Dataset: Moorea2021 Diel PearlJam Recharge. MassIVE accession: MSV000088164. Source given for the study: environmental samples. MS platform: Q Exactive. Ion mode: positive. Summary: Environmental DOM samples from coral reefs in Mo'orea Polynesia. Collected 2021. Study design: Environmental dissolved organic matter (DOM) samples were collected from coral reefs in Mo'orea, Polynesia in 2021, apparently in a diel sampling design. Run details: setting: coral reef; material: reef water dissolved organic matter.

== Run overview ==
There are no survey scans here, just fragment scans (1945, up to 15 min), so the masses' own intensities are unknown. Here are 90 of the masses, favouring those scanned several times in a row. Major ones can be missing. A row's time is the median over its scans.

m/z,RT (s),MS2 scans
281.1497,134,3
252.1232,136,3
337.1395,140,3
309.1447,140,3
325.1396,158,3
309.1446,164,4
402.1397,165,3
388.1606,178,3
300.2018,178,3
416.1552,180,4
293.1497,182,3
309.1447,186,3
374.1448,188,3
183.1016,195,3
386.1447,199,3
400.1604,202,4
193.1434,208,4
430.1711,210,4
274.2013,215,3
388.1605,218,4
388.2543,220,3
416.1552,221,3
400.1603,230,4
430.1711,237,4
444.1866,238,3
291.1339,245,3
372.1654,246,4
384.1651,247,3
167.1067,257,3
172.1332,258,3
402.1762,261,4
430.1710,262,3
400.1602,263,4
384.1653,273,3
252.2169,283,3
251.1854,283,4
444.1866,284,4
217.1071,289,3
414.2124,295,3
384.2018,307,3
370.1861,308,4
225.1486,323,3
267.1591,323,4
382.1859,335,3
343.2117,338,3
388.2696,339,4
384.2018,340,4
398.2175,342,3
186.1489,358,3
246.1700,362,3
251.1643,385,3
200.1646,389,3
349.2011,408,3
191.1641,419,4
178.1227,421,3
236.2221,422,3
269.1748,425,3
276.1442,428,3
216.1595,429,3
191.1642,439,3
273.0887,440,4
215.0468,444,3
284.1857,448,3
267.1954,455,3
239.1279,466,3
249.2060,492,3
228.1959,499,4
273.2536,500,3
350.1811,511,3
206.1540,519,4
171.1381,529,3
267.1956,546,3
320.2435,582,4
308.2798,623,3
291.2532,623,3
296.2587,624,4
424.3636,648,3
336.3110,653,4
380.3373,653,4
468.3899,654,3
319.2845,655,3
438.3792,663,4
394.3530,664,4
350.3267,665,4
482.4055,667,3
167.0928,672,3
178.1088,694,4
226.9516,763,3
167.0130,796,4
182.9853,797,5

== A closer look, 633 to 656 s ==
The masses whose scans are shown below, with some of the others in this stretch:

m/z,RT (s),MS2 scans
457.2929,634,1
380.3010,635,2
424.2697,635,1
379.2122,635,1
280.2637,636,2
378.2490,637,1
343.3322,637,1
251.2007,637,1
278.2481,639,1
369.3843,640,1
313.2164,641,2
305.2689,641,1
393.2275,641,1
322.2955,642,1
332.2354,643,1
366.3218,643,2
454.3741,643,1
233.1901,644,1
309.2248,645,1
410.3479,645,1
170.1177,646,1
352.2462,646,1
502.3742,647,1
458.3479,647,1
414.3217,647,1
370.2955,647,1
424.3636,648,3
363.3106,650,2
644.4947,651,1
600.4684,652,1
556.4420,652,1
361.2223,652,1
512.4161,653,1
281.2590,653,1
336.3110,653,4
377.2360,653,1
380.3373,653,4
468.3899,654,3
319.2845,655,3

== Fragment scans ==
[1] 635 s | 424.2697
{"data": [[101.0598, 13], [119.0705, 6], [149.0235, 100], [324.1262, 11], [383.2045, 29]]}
Likely formula C23H34O6 ([M+NH4]+, ion C23H38NO6+). (p = 0.94).
Peak formulas, by exact mass: 101.0598 C5H9O2+; 119.0705 C5H11O3+; 149.0235 C8H5O3+

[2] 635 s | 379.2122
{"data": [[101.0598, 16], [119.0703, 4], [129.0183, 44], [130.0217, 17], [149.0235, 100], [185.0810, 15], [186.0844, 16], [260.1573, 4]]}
Best ion formula, uncertain: C21H31O6+. This ion alone may not settle the call. (p = 0.78).
Peak formulas, by exact mass: 101.0598 C5H9O2+; 119.0703 C5H11O3+; 129.0183 C5H5O4+; 149.0235 C8H5O3+; 185.0810 C9H13O4+

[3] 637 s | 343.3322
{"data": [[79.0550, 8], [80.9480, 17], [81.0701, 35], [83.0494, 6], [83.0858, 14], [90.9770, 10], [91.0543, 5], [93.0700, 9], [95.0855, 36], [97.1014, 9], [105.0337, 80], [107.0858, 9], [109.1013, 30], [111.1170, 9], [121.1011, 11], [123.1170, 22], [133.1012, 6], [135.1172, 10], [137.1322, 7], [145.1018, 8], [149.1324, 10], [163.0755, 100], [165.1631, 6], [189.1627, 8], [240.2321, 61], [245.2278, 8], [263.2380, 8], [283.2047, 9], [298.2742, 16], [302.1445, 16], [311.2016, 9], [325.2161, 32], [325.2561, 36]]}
Best ion formula, uncertain: C20H43N2O2+. The call may need more than this one scan.

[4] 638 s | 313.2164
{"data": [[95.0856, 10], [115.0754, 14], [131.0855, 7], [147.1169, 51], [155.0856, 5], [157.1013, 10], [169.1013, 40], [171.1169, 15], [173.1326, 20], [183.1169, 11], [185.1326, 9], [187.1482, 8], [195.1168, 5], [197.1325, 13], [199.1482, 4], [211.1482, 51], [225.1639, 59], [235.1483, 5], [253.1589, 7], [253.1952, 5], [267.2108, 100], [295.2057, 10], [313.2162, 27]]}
Composition C21H29O2+; not identified further. (p = 1.00).
Peak formulas, by exact mass: 95.0856 C7H11+; 115.0754 C6H11O2+; 131.0855 C10H11+; 147.1169 C11H15+; 155.0856 C12H11+; 157.1013 C12H13+; 169.1013 C13H13+; 171.1169 C13H15+; 173.1326 C13H17+; 183.1169 C14H15+; 185.1326 C14H17+; 187.1482 C14H19+; 195.1168 C15H15+; 197.1325 C15H17+; 199.1482 C15H19+; 211.1482 C16H19+; 225.1639 C17H21+; 235.1483 C18H19+; 253.1589 C18H21O+; 253.1952 C19H25+; 267.2108 C20H27+; 295.2057 C21H27O+; 313.2162 precursor

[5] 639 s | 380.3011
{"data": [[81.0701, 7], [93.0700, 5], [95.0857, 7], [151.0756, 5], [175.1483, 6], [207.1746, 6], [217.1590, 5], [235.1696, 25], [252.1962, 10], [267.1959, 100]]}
Likely formula C19H38O6 ([M+NH4]+, ion C19H42NO6+). (p = 0.77).
Peak formulas, by exact mass: 81.0701 C6H9+; 93.0700 C7H9+; 95.0857 C7H11+; 151.0756 C9H11O2+; 175.1483 C13H19+; 207.1746 C14H23O+; 267.1959 C16H27O3+

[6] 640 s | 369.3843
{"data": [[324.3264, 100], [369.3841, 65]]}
[M+H]+ of C23H48N2O; probably Stearamidopropyl dimethylamine, CCCCCCCCCCCCCCCCCC(=O)NCCCN(C)C or a near isomer. (p = 0.81).
Peak formulas, by exact mass: 324.3264 C21H42NO+; 369.3841 precursor

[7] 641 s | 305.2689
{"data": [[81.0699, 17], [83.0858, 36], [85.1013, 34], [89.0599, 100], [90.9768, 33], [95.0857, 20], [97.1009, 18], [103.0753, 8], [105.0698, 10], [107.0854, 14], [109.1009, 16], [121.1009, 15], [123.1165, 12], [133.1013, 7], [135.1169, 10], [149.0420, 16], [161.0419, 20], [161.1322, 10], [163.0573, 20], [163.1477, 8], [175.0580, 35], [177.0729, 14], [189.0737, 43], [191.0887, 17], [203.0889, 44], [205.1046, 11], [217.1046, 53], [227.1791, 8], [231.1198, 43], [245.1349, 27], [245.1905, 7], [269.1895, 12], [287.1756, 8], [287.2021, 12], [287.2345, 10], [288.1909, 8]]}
Likely formula C17H36O4 ([M+H]+, ion C17H37O4+).

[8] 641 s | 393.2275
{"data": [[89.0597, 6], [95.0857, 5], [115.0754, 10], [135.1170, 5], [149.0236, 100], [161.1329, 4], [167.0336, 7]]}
Likely formula C22H32O6 ([M+H]+, ion C22H33O6+). (p = 0.98).
Peak formulas, by exact mass: 95.0857 C7H11+; 115.0754 C6H11O2+; 135.1170 C10H15+; 149.0236 C8H5O3+; 161.1329 C12H17+; 167.0336 C8H7O4+

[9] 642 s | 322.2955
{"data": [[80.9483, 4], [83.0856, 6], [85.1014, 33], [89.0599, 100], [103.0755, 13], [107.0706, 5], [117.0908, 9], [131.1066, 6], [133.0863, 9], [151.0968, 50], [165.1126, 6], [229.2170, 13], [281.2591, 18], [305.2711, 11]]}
Elutes with scan 7, and the two masses fit one molecule, C17H36O4, as [M+H]+ there and [M+NH4]+ here. [M+NH4]+ of C17H36O4; a weak lead is 2-[2-(2-undecoxyethoxy)ethoxy]ethanol, CCCCCCCCCCCOCCOCCOCCO or something close to it. (p = 0.66).
Peak formulas, by exact mass: 83.0856 C6H11+; 85.1014 C6H13+; 103.0755 C5H11O2+; 107.0706 C4H11O3+; 117.0908 C6H13O2+; 131.1066 C7H15O2+; 151.0968 C6H15O4+; 165.1126 C7H17O4+; 229.2170 C14H29O2+

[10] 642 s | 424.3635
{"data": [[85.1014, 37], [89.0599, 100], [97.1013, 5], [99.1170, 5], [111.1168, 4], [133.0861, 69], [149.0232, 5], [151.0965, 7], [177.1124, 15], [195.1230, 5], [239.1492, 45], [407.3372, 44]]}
[M+NH4]+ of C22H46O6; probably Laureth-5, CCCCCCCCCCCCOCCOCCOCCOCCOCCO or a near isomer. (p = 0.82). Class: Organooxygen compounds.
Peak formulas, by exact mass: 85.1014 C6H13+; 97.1013 C7H13+; 99.1170 C7H15+; 111.1168 C8H15+; 151.0965 C6H15O4+; 195.1230 C8H19O5+; 239.1492 C10H23O6+; 407.3372 C22H47O6+

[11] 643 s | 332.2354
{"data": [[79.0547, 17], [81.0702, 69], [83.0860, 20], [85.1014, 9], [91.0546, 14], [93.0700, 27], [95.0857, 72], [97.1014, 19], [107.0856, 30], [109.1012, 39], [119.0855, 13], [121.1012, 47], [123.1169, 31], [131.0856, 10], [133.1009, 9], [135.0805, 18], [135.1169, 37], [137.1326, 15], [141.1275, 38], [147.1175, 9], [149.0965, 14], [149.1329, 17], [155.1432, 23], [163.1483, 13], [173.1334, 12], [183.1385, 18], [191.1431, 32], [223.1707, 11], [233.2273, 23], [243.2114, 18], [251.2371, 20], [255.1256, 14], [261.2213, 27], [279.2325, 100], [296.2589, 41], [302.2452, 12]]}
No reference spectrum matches. Formula: undetermined. Losses from the precursor: HCl to 296.2589. Fragments with one fitting formula: 163.1483 C12H19+, 155.1432 C10H19O+, 149.1329 C11H17+, 149.0965 C10H13O+, 141.1275 C9H17O+, 137.1326 C10H17+, 135.1169 C10H15+, 133.1009 C10H13+, 131.0856 C10H11+, 123.1169 C9H15+, 121.1012 C9H13+, 119.0855 C9H11+, 109.1012 C8H13+, 107.0856 C8H11+, 97.1014 C7H13+, 95.0857 C7H11+, 93.0700 C7H9+, 91.0546 C7H7+, 85.1014 C6H13+, 83.0860 C6H11+, 81.0702 C6H9+, 79.0547 C6H7+.

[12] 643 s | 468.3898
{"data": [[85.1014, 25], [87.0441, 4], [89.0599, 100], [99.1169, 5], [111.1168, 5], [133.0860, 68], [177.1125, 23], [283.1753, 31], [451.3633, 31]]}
Likely formula C24H50O7 ([M+NH4]+, ion C24H54NO7+). (p = 0.82).
Peak formulas, by exact mass: 85.1014 C6H13+; 87.0441 C4H7O2+; 99.1169 C7H15+; 111.1168 C8H15+; 283.1753 C12H27O7+; 451.3633 C24H51O7+
Chance of each structure for C24H50O7 [M+NH4]+: Hexaethylene glycol monododecyl ether, CCCCCCCCCCCCOCCOCCOCCOCCOCCOCCO (0.38); CCCCCCCCCCC(C)OCCOCCOCCOCCOCCOCCO (in silico) (0.05); none of these (0.57)

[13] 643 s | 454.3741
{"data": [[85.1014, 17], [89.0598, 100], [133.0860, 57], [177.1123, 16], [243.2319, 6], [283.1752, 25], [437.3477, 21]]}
[M+NH4]+ of C23H48O7; a weak lead is CCCCCCCCCCCOCCOCCOCCOCCOCCOCCO or something close to it. (p = 0.66).
Peak formulas, by exact mass: 85.1014 C6H13+; 89.0598 C4H9O2+; 133.0860 C6H13O3+; 177.1123 C8H17O4+; 243.2319 C15H31O2+; 283.1752 C12H27O7+; 437.3477 C23H49O7+

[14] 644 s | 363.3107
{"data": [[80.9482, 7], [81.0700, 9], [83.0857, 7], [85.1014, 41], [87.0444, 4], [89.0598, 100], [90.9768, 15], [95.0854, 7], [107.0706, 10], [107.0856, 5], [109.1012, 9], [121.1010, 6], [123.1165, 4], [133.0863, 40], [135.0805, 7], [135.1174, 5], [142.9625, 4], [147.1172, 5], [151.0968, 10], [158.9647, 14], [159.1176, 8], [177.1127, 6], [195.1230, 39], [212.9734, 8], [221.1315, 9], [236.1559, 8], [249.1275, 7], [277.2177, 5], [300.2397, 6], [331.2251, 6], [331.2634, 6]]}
[M+H]+ of C20H42O5; a weak lead is 3,6,9,12-Tetraoxatetracosan-1-ol, CCCCCCCCCCCCOCCOCCOCCOCCO or something close to it. (p = 0.56).
Peak formulas, by exact mass: 81.0700 C6H9+; 83.0857 C6H11+; 85.1014 C6H13+; 87.0444 C4H7O2+; 95.0854 C7H11+; 107.0706 C4H11O3+; 107.0856 C8H11+; 109.1012 C8H13+; 121.1010 C9H13+; 123.1165 C9H15+; 135.0805 C9H11O+; 135.1174 C10H15+; 147.1172 C11H15+; 151.0968 C6H15O4+; 159.1176 C12H15+; 195.1230 C8H19O5+
Chance of each structure for C20H42O5 [M+H]+: 3,6,9,12-Tetraoxatetracosan-1-ol, CCCCCCCCCCCCOCCOCCOCCOCCO (0.29); 2-[2-[2-[2-(3-methylundecoxy)ethoxy]ethoxy]ethoxy]ethanol, CCCCCCCCC(C)CCOCCOCCOCCOCCO (0.03); none of these (0.68)

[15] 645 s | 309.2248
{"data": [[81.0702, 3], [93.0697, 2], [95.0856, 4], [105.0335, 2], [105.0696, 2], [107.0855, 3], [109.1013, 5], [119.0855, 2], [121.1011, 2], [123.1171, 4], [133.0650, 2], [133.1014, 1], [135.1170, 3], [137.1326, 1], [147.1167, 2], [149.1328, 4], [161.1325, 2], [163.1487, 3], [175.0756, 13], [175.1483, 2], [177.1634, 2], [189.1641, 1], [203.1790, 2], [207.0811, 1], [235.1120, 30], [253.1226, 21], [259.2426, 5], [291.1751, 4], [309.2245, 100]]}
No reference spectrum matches. Formula: undetermined. Fragments with one fitting formula: 163.1487 C12H19+, 161.1325 C12H17+, 149.1328 C11H17+, 147.1167 C11H15+, 135.1170 C10H15+, 123.1171 C9H15+, 121.1011 C9H13+, 119.0855 C9H11+, 109.1013 C8H13+, 107.0855 C8H11+, 105.0696 C8H9+, 95.0856 C7H11+, 93.0697 C7H9+, 81.0702 C6H9+.

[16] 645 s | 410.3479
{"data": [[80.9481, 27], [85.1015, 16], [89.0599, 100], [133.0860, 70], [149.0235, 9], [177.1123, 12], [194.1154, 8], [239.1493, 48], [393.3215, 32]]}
[M+NH4]+ of C21H44O6; a weak lead is 2-[2-[2-[2-(2-undecoxyethoxy)ethoxy]ethoxy]ethoxy]ethanol, CCCCCCCCCCCOCCOCCOCCOCCOCCO or something close to it. (p = 0.65).
Peak formulas, by exact mass: 85.1015 C6H13+; 239.1493 C10H23O6+; 393.3215 C21H45O6+

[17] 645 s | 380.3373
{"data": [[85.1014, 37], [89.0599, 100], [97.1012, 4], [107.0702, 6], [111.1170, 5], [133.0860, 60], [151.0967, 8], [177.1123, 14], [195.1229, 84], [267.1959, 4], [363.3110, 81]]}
Comes out with scan 14, and together they fit one molecule, C20H42O5, as [M+H]+ there and [M+NH4]+ here. [M+NH4]+ of C20H42O5; probably 3,6,9,12-Tetraoxatetracosan-1-ol, CCCCCCCCCCCCOCCOCCOCCOCCO or a near isomer. (p = 0.83). Class: Organooxygen compounds.
Peak formulas, by exact mass: 85.1014 C6H13+; 97.1012 C7H13+; 107.0702 C4H11O3+; 111.1170 C8H15+; 151.0967 C6H15O4+; 195.1229 C8H19O5+; 363.3110 C20H43O5+

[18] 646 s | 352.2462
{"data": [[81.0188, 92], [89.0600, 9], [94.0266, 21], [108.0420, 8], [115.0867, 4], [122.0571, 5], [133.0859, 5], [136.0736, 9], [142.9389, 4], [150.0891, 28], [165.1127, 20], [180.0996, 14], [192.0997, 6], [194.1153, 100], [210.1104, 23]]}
Likely formula C18H35NO4 ([M+Na]+, ion C18H35NNaO4+). (p = 0.77).
Peak formulas, by exact mass: 94.0266 C3H5NNaO+; 108.0420 C4H7NNaO+; 122.0571 C5H9NNaO+; 136.0736 C6H11NNaO+; 150.0891 C7H13NNaO+; 165.1127 C7H17O4+; 180.0996 C8H15NNaO2+; 192.0997 C9H15NNaO2+; 194.1153 C9H17NNaO2+; 210.1104 C9H17NNaO3+
Chance of each structure for C18H35NO4 [M+Na]+: CCCCCCCCC1OOC(CCCCCCCC(N)=O)O1 (in silico) (0.19); none of these (0.81)

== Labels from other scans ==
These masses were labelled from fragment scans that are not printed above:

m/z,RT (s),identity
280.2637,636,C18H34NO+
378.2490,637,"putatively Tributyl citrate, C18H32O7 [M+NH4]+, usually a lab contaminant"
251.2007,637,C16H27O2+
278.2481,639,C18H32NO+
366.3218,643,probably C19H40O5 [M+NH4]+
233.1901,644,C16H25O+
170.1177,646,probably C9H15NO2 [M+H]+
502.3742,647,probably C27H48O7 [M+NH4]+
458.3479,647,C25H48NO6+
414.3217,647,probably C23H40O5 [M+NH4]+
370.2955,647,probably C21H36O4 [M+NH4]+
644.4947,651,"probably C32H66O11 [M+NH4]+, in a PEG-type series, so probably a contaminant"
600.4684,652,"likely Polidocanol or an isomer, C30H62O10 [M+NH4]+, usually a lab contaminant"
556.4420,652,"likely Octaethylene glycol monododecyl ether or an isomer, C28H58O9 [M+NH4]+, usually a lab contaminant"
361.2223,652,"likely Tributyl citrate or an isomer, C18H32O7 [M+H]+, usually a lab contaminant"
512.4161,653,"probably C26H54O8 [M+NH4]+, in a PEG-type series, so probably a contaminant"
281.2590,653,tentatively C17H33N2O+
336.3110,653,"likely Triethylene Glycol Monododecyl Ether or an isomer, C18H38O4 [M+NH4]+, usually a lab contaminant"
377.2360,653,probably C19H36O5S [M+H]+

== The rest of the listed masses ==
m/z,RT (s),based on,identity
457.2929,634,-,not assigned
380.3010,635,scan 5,probably C19H38O6 [M+NH4]+
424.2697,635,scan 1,probably C23H34O6 [M+NH4]+
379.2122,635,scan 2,tentatively C21H31O6+
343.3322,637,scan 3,tentatively C20H43N2O2+
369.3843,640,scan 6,"likely Stearamidopropyl dimethylamine or an isomer, C23H48N2O [M+H]+, usually a lab contaminant"
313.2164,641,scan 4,C21H29O2+
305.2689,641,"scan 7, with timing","probably [M+H]+ of the molecule that gives 322.2955 (tentatively 2-[2-(2-undecoxyethoxy)ethoxy]ethanol or an isomer), usually a lab contaminant"
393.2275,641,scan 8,probably C22H32O6 [M+H]+
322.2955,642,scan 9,"tentatively 2-[2-(2-undecoxyethoxy)ethoxy]ethanol or an isomer, C17H36O4 [M+NH4]+, usually a lab contaminant"
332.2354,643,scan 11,not assigned
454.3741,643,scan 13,"tentatively CCCCCCCCCCCOCCOCCOCCOCCOCCOCCO or an isomer, C23H48O7 [M+NH4]+, usually a lab contaminant"
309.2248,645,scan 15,not assigned
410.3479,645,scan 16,"tentatively 2-[2-[2-[2-(2-undecoxyethoxy)ethoxy]ethoxy]ethoxy]ethanol or an isomer, C21H44O6 [M+NH4]+, usually a lab contaminant"
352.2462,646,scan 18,probably C18H35NO4 [M+Na]+
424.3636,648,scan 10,"likely Laureth-5 or an isomer, C22H46O6 [M+NH4]+, usually a lab contaminant"
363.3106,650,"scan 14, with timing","probably [M+H]+ of the molecule that gives 380.3373 (likely 3,6,9,12-Tetraoxatetracosan-1-ol or an isomer), usually a lab contaminant"
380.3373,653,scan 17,"likely 3,6,9,12-Tetraoxatetracosan-1-ol or an isomer, C20H42O5 [M+NH4]+, usually a lab contaminant"
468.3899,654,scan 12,"probably C24H50O7 [M+NH4]+, in a PEG-type series, so probably a contaminant"
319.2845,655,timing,"probably [M+H]+ of the molecule that gives 336.3110 (likely Triethylene Glycol Monododecyl Ether or an isomer), usually a lab contaminant"

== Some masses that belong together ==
- At 642 s, 2 masses probably come from one molecule, tentatively 2-[2-(2-undecoxyethoxy)ethoxy]ethanol or an isomer (C17H36O4), usually a lab contaminant: 322.2955 [M+NH4]+ and 305.2689 [M+H]+.
- At 653 s, 2 masses probably come from one molecule, likely Triethylene Glycol Monododecyl Ether or an isomer (C18H38O4), usually a lab contaminant: 336.3110 [M+NH4]+ and 319.2845 [M+H]+.
- At 653 s, 2 masses probably come from one molecule, likely 3,6,9,12-Tetraoxatetracosan-1-ol or an isomer (C20H42O5), usually a lab contaminant: 380.3373 [M+NH4]+ and 363.3106 [M+H]+.